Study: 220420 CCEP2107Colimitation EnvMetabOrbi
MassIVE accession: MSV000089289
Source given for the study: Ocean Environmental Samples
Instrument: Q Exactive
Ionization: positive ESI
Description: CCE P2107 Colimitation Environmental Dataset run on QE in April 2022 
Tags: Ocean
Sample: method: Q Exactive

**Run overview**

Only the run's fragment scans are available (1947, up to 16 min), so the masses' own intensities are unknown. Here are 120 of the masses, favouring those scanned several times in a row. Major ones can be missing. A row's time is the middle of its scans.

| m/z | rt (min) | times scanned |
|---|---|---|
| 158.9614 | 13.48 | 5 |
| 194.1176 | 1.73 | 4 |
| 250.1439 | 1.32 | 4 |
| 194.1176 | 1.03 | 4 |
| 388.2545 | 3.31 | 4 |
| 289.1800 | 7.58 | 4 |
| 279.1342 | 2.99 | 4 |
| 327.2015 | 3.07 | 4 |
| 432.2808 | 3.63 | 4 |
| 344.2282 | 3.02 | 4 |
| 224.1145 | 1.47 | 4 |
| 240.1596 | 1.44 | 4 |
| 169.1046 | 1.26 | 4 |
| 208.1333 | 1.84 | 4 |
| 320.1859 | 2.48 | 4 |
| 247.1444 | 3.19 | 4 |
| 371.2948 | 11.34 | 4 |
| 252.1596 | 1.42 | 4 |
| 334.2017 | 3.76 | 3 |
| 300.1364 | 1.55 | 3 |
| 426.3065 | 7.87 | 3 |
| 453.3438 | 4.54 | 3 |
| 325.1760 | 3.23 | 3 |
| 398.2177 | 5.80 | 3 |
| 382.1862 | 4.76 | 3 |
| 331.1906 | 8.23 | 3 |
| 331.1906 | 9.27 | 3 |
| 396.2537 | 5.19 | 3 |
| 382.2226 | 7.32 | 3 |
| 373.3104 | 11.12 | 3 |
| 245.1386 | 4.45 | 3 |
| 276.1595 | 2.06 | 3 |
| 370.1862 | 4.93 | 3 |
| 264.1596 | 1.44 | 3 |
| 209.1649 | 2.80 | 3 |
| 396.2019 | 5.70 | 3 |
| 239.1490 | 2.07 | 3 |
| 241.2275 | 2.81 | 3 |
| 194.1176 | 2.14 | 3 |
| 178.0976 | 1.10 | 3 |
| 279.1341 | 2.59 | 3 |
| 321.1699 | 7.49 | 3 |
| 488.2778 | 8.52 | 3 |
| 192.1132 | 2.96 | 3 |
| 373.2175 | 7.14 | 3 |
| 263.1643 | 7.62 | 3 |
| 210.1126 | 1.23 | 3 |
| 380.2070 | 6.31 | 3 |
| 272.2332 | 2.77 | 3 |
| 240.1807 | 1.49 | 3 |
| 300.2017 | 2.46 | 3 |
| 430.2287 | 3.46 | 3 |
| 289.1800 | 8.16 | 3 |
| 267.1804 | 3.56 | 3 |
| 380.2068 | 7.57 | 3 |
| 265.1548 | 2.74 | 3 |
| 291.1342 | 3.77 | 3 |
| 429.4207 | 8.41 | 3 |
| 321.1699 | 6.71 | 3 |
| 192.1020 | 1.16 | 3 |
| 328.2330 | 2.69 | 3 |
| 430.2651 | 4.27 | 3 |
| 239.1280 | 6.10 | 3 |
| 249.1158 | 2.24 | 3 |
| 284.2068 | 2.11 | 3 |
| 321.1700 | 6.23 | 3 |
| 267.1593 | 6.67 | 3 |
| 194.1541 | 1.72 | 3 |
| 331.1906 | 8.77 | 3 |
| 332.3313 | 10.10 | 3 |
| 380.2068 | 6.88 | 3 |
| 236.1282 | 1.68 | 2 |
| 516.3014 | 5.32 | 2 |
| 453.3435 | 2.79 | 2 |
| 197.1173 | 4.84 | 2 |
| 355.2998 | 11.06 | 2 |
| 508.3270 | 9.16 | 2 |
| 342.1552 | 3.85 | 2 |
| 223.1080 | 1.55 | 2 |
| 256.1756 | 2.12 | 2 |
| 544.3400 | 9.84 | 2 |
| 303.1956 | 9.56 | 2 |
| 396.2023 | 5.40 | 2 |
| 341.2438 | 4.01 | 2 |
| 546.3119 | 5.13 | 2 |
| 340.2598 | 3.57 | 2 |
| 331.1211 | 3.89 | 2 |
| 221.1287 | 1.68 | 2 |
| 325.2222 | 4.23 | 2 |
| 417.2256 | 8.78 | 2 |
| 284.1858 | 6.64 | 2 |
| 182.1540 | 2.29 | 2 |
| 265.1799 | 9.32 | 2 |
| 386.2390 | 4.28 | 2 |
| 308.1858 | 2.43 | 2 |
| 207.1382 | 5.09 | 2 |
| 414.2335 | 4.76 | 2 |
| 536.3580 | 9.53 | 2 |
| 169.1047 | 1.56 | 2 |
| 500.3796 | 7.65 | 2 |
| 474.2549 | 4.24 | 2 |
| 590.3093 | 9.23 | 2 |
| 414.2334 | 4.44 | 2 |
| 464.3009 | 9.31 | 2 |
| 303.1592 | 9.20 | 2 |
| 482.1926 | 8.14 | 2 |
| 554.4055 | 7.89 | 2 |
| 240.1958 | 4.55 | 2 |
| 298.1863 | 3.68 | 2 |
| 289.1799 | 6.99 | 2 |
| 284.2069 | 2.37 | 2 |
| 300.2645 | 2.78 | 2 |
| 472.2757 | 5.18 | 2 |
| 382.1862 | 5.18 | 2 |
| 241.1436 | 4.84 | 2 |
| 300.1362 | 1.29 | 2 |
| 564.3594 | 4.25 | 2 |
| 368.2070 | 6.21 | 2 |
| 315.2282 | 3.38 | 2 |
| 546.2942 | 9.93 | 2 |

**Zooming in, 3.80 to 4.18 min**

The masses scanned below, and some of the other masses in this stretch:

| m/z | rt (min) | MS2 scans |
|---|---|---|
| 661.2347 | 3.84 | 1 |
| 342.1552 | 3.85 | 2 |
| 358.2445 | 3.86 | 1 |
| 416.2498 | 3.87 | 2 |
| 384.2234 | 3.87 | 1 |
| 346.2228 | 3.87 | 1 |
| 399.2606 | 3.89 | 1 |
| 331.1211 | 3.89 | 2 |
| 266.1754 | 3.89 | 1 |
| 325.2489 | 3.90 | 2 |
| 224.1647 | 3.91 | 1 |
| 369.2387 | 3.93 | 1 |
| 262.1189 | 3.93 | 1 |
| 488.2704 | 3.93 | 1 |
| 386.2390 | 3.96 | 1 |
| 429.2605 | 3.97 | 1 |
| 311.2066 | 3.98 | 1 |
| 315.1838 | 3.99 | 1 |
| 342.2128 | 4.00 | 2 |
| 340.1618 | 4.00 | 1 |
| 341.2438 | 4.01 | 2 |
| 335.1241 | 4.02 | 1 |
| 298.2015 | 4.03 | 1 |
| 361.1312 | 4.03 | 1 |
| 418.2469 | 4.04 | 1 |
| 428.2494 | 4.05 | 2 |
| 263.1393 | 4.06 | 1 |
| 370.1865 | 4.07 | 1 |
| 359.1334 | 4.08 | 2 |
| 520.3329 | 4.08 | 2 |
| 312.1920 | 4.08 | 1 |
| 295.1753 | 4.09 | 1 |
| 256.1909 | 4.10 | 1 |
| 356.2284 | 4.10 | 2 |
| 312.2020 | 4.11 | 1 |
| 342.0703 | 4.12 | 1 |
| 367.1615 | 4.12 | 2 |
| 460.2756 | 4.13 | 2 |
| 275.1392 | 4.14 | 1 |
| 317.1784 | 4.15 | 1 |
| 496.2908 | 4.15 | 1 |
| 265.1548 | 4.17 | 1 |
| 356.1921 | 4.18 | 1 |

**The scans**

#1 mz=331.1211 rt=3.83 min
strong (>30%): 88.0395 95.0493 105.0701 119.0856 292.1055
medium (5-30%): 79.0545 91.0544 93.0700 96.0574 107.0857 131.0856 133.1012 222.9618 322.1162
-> Fragments with one fitting formula: 133.1012 C10H13+, 131.0856 C10H11+, 119.0856 C9H11+, 107.0857 C8H11+, 105.0701 C8H9+, 95.0493 C6H7O+, 93.0700 C7H9+, 91.0544 C7H7+, 88.0395 C3H6NO2+, 79.0545 C6H7+. Commonly read as 91.0544 (benzyl or tropylium), though other structures fit.

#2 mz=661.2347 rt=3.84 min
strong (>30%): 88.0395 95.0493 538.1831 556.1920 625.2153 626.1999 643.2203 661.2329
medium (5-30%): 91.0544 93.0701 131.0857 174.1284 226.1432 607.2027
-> Mass differences fit 3 H2O to 607.2027. Fragments with one fitting formula: 174.1284 C12H16N+, 131.0857 C10H11+, 95.0493 C6H7O+, 93.0701 C7H9+, 91.0544 C7H7+, 88.0395 C3H6NO2+. Commonly read as 91.0544 (benzyl or tropylium), though other structures fit. Ranked ion formulas (unconfirmed): C30H37N4O13+ 0.09.

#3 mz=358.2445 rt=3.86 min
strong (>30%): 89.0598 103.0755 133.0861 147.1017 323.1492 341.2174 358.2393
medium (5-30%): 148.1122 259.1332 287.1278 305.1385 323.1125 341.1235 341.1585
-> Mass differences fit NH3 to 341.2174. Fragments with one fitting formula: 148.1122 C10H14N+, 147.1017 C7H15O3+, 133.0861 C6H13O3+, 103.0755 C5H11O2+, 89.0598 C4H9O2+. Commonly read as 133.0861 (polyethylene glycol unit), 89.0598 (polyethylene glycol unit), though other structures fit.

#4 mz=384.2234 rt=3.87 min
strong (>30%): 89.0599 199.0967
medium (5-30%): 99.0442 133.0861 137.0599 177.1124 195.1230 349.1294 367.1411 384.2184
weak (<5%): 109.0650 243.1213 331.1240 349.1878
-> C16H34NO9+; most likely C16H30O9 as [M+NH4]+. No structure assigned. Confidence 0.85.
Annotated peaks:
- 89.0599: C4H9O2+
- 99.0442: C5H7O2+
- 133.0861: C6H13O3+
- 137.0599: C8H9O2+
- 177.1124: C8H17O4+
- 195.1230: C8H19O5+
- 199.0967: C10H15O4+

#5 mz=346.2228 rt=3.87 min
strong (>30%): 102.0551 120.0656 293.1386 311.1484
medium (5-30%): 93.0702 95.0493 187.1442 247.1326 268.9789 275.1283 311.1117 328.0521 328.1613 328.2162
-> C17H32NO6+; most likely C17H31NO6 as [M+H]+. No structure assigned. Confidence 0.82.
Annotated peaks:
- 93.0702: C7H9+
- 95.0493: C6H7O+
- 102.0551: C4H8NO2+
- 120.0656: C4H10NO3+
- 247.1326: C15H19O3+

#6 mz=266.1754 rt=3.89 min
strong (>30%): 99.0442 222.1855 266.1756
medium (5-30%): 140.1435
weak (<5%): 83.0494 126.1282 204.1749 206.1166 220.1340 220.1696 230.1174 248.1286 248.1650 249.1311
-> Ion formula C15H24NO3+; adduct and structure open. Confidence 0.97.
Annotated peaks:
- 83.0494: C5H7O+
- 99.0442: C5H7O2+
- 140.1435: C9H18N+
- 204.1749: C14H22N+
- 220.1696: C14H22NO+
- 222.1855: C14H24NO+
- 248.1650: C15H22NO2+
- 266.1756: C15H24NO3+ precursor

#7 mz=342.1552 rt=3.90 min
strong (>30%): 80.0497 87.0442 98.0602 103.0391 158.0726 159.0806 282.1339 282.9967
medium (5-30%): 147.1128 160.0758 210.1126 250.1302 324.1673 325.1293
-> Ion formula C16H24NO7+; adduct and structure open. Confidence 0.99.
Annotated peaks:
- 80.0497: C5H6N+
- 87.0442: C4H7O2+
- 98.0602: C5H8NO+
- 103.0391: C4H7O3+
- 158.0726: C11H10O+•
- 159.0806: C11H11O+
- 160.0758: C10H10NO+
- 210.1126: C11H16NO3+
- 282.1339: C14H20NO5+
- 325.1293: C16H21O7+

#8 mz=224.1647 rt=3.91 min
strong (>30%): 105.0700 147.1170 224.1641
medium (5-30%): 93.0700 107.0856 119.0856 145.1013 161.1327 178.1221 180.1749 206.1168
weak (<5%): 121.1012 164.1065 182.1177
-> Ion formula C13H22NO2+; adduct and structure open. Confidence 1.00.
Annotated peaks:
- 93.0700: C7H9+
- 105.0700: C8H9+
- 107.0856: C8H11+
- 119.0856: C9H11+
- 145.1013: C11H13+
- 147.1170: C11H15+
- 161.1327: C12H17+
- 164.1065: C10H14NO+
- 178.1221: C11H16NO+
- 180.1749: C12H22N+
- 182.1177: C10H16NO2+
- 224.1641: C13H22NO2+ precursor

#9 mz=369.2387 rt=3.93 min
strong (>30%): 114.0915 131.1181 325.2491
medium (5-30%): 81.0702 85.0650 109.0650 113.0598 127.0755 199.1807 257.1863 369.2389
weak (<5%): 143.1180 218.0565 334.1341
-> Best ion formula, uncertain: C19H33N2O5+. Confidence 0.65.
Annotated peaks:
- 81.0702: C6H9+
- 85.0650: C5H9O+
- 109.0650: C7H9O+
- 113.0598: C6H9O2+
- 114.0915: C6H12NO+
- 127.0755: C7H11O2+
- 131.1181: C6H15N2O+
- 143.1180: C7H15N2O+
- 199.1807: C11H23N2O+
- 257.1863: C13H25N2O3+
- 325.2491: C18H33N2O3+
- 369.2389: C19H33N2O5+ precursor

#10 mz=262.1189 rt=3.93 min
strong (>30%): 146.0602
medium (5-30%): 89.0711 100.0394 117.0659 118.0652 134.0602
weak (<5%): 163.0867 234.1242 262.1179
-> C13H16N3O3+; most likely C13H15N3O3 as [M+H]+. No structure assigned. Confidence 0.78.
Annotated peaks:
- 89.0711: C3H9N2O+
- 100.0394: C4H6NO2+
- 117.0659: C4H9N2O2+
- 118.0652: C8H8N+
- 134.0602: C8H8NO+
- 146.0602: C9H8NO+
- 262.1179: C13H16N3O3+ precursor

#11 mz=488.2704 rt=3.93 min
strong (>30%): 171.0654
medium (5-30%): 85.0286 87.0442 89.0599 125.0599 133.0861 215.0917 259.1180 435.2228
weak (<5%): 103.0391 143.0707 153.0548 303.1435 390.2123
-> Fragments with one fitting formula: 171.0654 C8H11O4+, 133.0861 C6H13O3+, 125.0599 C7H9O2+, 89.0599 C4H9O2+, 87.0442 C4H7O2+, 85.0286 C4H5O2+.

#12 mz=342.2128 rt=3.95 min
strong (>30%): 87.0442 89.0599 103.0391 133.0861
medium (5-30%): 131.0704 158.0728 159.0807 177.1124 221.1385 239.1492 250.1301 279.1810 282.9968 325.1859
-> C14H32NO8+; most likely C14H28O8 as [M+NH4]+. No structure assigned. Confidence 0.94.
Annotated peaks:
- 87.0442: C4H7O2+
- 89.0599: C4H9O2+
- 103.0391: C4H7O3+
- 131.0704: C6H11O3+
- 133.0861: C6H13O3+
- 158.0728: C11H10O+•
- 159.0807: C11H11O+
- 177.1124: C8H17O4+
- 221.1385: C10H21O5+
- 239.1492: C10H23O6+
- 279.1810: C13H27O6+
- 325.1859: C14H29O8+

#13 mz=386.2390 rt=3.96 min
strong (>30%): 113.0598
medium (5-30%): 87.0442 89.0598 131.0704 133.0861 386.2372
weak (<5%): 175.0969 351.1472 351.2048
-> C16H36NO9+; most likely C16H32O9 as [M+NH4]+. No structure assigned. Confidence 0.95.
Annotated peaks:
- 87.0442: C4H7O2+
- 89.0598: C4H9O2+
- 113.0598: C6H9O2+
- 131.0704: C6H11O3+
- 133.0861: C6H13O3+
- 386.2372: C16H36NO9+ precursor

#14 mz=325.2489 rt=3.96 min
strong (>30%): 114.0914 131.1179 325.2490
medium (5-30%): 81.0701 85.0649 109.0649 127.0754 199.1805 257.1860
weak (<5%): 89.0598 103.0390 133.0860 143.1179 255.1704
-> Ion formula C18H33N2O3+; adduct and structure open. Confidence 1.00.
Annotated peaks:
- 81.0701: C6H9+
- 85.0649: C5H9O+
- 109.0649: C7H9O+
- 114.0914: C6H12NO+
- 127.0754: C7H11O2+
- 131.1179: C6H15N2O+
- 199.1805: C11H23N2O+
- 257.1860: C13H25N2O3+
- 325.2490: C18H33N2O3+ precursor

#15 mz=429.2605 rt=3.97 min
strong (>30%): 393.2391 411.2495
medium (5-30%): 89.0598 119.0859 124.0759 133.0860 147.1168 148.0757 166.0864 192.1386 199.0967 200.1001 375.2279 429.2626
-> C21H37N2O7+; most likely C21H36N2O7 as [M+H]+. No structure assigned. Confidence 0.94.
Annotated peaks:
- 89.0598: C4H9O2+
- 119.0859: C9H11+
- 124.0759: C7H10NO+
- 133.0860: C6H13O3+
- 147.1168: C11H15+
- 148.0757: C9H10NO+
- 166.0864: C9H12NO2+
- 192.1386: C12H18NO+
- 199.0967: C10H15O4+
- 375.2279: C21H31N2O4+
- 393.2391: C21H33N2O5+
- 411.2495: C21H35N2O6+
- 429.2626: C21H37N2O7+ precursor

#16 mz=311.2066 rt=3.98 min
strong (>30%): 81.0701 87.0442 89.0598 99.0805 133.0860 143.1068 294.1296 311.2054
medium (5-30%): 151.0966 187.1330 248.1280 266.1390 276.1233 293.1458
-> C14H31O7+; most likely C14H30O7 as [M+H]+. No structure assigned. Confidence 0.98.
Annotated peaks:
- 81.0701: C6H9+
- 87.0442: C4H7O2+
- 89.0598: C4H9O2+
- 99.0805: C6H11O+
- 133.0860: C6H13O3+
- 143.1068: C8H15O2+
- 151.0966: C6H15O4+
- 311.2054: C14H31O7+ precursor

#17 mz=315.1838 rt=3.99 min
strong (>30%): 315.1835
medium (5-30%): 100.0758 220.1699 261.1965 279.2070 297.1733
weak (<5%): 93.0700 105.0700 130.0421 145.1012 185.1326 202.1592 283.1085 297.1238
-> Mass differences fit H2O to 297.1733, HCl to 279.2070. Fragments with one fitting formula: 145.1012 C11H13+, 105.0700 C8H9+, 100.0758 C5H10NO+, 93.0700 C7H9+.

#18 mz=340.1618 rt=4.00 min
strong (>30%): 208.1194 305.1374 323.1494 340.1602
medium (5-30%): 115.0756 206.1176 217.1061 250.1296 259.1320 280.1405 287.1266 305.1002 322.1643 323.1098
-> Mass differences fit C2H4O2 to 280.1405, C5H8O4 to 208.1194. Fragments with one fitting formula: 115.0756 C6H11O2+.

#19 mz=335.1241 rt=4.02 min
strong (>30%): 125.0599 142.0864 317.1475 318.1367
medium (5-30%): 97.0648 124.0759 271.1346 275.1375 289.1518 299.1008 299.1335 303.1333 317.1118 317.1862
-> Best ion formula, uncertain: C16H19N2O6+. May be an in-source fragment. Confidence 0.70.
Annotated peaks:
- 97.0648: C6H9O+
- 124.0759: C7H10NO+
- 125.0599: C7H9O2+
- 142.0864: C7H12NO2+

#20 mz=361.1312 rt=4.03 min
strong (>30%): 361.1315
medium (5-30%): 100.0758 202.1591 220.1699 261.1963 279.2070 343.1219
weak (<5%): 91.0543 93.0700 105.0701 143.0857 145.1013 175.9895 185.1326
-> Mass differences fit H2O to 343.1219. Fragments with one fitting formula: 145.1013 C11H13+, 143.0857 C11H11+, 105.0701 C8H9+, 100.0758 C5H10NO+, 93.0700 C7H9+, 91.0543 C7H7+.

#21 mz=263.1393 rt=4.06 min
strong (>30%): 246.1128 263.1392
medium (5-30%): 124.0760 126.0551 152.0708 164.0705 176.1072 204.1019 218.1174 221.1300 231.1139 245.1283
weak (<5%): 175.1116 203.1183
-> Ion formula C14H19N2O3+; adduct and structure open. Confidence 1.00.
Annotated peaks:
- 124.0760: C7H10NO+
- 126.0551: C6H8NO2+
- 152.0708: C8H10NO2+
- 164.0705: C9H10NO2+
- 175.1116: C12H15O+
- 176.1072: C11H14NO+
- 203.1183: C12H15N2O+
- 204.1019: C12H14NO2+
- 218.1174: C13H16NO2+
- 231.1139: C13H15N2O2+
- 245.1283: C14H17N2O2+
- 246.1128: C14H16NO3+
- 263.1392: C14H19N2O3+ precursor

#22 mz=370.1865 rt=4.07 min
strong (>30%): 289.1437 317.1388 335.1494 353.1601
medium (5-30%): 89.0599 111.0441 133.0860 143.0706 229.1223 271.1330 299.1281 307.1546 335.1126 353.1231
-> Ion formula C18H28NO7+; adduct and structure open. Confidence 1.00.
Annotated peaks:
- 89.0599: C4H9O2+
- 111.0441: C6H7O2+
- 133.0860: C6H13O3+
- 143.0706: C7H11O3+
- 229.1223: C15H17O2+
- 271.1330: C17H19O3+
- 289.1437: C17H21O4+
- 299.1281: C18H19O4+
- 307.1546: C17H23O5+
- 317.1388: C18H21O5+
- 335.1494: C18H23O6+
- 353.1601: C18H25O7+

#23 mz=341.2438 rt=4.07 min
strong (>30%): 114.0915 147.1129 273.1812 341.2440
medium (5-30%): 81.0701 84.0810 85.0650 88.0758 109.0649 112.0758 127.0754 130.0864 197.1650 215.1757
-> C18H33N2O4+; most likely C18H32N2O4 as [M+H]+. No structure assigned. Confidence 0.80.
Annotated peaks:
- 81.0701: C6H9+
- 84.0810: C5H10N+
- 85.0650: C5H9O+
- 88.0758: C4H10NO+
- 109.0649: C7H9O+
- 112.0758: C6H10NO+
- 114.0915: C6H12NO+
- 127.0754: C7H11O2+
- 130.0864: C6H12NO2+
- 147.1129: C6H15N2O2+
- 197.1650: C11H21N2O+
- 215.1757: C11H23N2O2+
- 273.1812: C13H25N2O4+
- 341.2440: C18H33N2O4+ precursor

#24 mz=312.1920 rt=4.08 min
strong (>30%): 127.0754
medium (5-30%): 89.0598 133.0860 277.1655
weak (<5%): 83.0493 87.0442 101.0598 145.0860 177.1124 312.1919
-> Fragments with one fitting formula: 133.0860 C6H13O3+, 127.0754 C7H11O2+, 89.0598 C4H9O2+.

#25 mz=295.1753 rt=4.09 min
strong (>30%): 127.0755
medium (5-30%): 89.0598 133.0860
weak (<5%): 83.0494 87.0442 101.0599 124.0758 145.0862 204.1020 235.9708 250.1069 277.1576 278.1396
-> C13H27O7+; most likely C13H26O7 as [M+H]+. No structure assigned. Confidence 0.72.
Annotated peaks:
- 83.0494: C5H7O+
- 89.0598: C4H9O2+
- 101.0599: C5H9O2+
- 127.0755: C7H11O2+
- 133.0860: C6H13O3+

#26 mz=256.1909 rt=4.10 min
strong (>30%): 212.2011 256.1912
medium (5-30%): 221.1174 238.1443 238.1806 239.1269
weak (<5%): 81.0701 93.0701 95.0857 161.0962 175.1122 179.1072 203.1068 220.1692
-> Best ion formula, uncertain: C14H26NO3+. Confidence 0.89.
Annotated peaks:
- 81.0701: C6H9+
- 93.0701: C7H9+
- 95.0857: C7H11+
- 161.0962: C11H13O+
- 175.1122: C12H15O+
- 179.1072: C11H15O2+
- 212.2011: C13H26NO+
- 220.1692: C14H22NO+
- 238.1806: C14H24NO2+
- 256.1912: C14H26NO3+ precursor

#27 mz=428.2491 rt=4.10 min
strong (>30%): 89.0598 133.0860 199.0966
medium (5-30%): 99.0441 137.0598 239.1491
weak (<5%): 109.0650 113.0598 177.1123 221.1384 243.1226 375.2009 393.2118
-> Best ion formula, uncertain: C18H38NO10+. This spectrum alone may not be enough to confirm it. Confidence 0.57.
Candidates for C18H34O10 [M+NH4]+, with the chance of each:
- CCOC(=O)COCCOCCOCCOCCOCCOCC(=O)OCC (0.12)
- COC(=O)CCOCCOCCOCCOCCOCCOCCC(=O)OC (0.05)
- O=CCOCCOCCOCCOCCOCCOCCOCCOCC=O (0.03)
- other (0.80)
Annotated peaks:
- 89.0598: C4H9O2+
- 99.0441: C5H7O2+
- 113.0598: C6H9O2+
- 133.0860: C6H13O3+
- 137.0598: C8H9O2+
- 199.0966: C10H15O4+
- 239.1491: C10H23O6+
- 393.2118: C18H33O9+

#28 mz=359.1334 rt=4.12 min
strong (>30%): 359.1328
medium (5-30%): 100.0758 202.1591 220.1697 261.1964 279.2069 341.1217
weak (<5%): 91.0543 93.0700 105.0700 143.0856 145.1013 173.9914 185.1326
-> Fragments with one fitting formula: 145.1013 C11H13+, 143.0856 C11H11+, 105.0700 C8H9+, 100.0758 C5H10NO+, 93.0700 C7H9+, 91.0543 C7H7+. Commonly read as 91.0543 (benzyl or tropylium), though other structures fit. Ranked ion formulas (unconfirmed): C16H28BrN2O2+ 0.12.

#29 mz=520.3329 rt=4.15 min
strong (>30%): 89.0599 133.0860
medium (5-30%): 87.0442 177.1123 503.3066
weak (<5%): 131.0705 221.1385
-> C22H46O12, seen as [M+NH4]+. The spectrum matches undecaethylene glycol, OCCOCCOCCOCCOCCOCCOCCOCCOCCOCCOCCO (MSI level 2).
Annotated peaks:
- 87.0442: C4H7O2+
- 89.0599: C4H9O2+
- 131.0705: C6H11O3+
- 133.0860: C6H13O3+
- 177.1123: C8H17O4+
- 221.1385: C10H21O5+
- 503.3066: C22H47O12+

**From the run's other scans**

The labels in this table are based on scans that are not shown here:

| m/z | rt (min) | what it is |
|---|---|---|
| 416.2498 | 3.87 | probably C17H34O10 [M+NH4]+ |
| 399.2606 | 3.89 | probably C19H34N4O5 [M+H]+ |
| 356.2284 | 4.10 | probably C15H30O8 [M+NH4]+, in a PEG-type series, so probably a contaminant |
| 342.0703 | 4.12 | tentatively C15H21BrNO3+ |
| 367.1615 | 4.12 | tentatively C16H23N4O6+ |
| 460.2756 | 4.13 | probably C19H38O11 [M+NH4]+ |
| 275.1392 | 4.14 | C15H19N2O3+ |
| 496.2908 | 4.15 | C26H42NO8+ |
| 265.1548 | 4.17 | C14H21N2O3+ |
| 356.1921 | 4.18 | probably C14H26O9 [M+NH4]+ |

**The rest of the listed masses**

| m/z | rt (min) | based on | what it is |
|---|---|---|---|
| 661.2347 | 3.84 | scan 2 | unassigned |
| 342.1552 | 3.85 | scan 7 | C16H24NO7+ |
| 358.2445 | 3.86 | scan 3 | unassigned |
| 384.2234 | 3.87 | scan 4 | probably C16H30O9 [M+NH4]+ |
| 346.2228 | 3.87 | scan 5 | probably C17H31NO6 [M+H]+ |
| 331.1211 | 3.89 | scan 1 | unassigned |
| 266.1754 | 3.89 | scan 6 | C15H24NO3+ |
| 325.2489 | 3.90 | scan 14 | C18H33N2O3+ |
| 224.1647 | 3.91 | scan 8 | C13H22NO2+ |
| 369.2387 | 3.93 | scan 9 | tentatively C19H33N2O5+ |
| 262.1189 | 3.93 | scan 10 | probably C13H15N3O3 [M+H]+ |
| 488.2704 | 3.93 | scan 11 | unassigned |
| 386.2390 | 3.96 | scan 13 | probably C16H32O9 [M+NH4]+, in a PEG-type series, so probably a contaminant |
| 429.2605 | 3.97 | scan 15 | probably C21H36N2O7 [M+H]+ |
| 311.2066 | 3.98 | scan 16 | probably C14H30O7 [M+H]+ |
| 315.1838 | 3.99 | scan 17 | unassigned |
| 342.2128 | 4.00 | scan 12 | probably C14H28O8 [M+NH4]+, in a PEG-type series, so probably a contaminant |
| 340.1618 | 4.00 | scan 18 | unassigned |
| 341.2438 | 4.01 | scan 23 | probably C18H32N2O4 [M+H]+ |
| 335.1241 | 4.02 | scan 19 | tentatively C16H19N2O6+ |
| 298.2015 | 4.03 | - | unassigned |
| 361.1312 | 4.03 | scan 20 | unassigned |
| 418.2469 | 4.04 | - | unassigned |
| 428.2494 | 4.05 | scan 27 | tentatively C18H38NO10+ |
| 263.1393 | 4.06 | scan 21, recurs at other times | C14H19N2O3+ (perhaps background, or a peak's tail) |
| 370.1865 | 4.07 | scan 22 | C18H28NO7+ |
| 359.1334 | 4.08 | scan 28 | unassigned |
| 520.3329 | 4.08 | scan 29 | putatively undecaethylene glycol, C22H46O12 [M+NH4]+, usually a lab contaminant |
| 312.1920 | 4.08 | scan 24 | unassigned |
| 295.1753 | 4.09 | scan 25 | probably C13H26O7 [M+H]+ |
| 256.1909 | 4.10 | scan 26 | tentatively C14H26NO3+ |
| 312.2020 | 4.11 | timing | probably [M+NH4]+ of the molecule that gives 295.1753 (C13H26O7) |
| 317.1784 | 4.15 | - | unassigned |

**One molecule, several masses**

- At 4.09 min, 2 masses probably come from one molecule, C13H26O7: 295.1753 [M+H]+ and 312.2020 [M+NH4]+.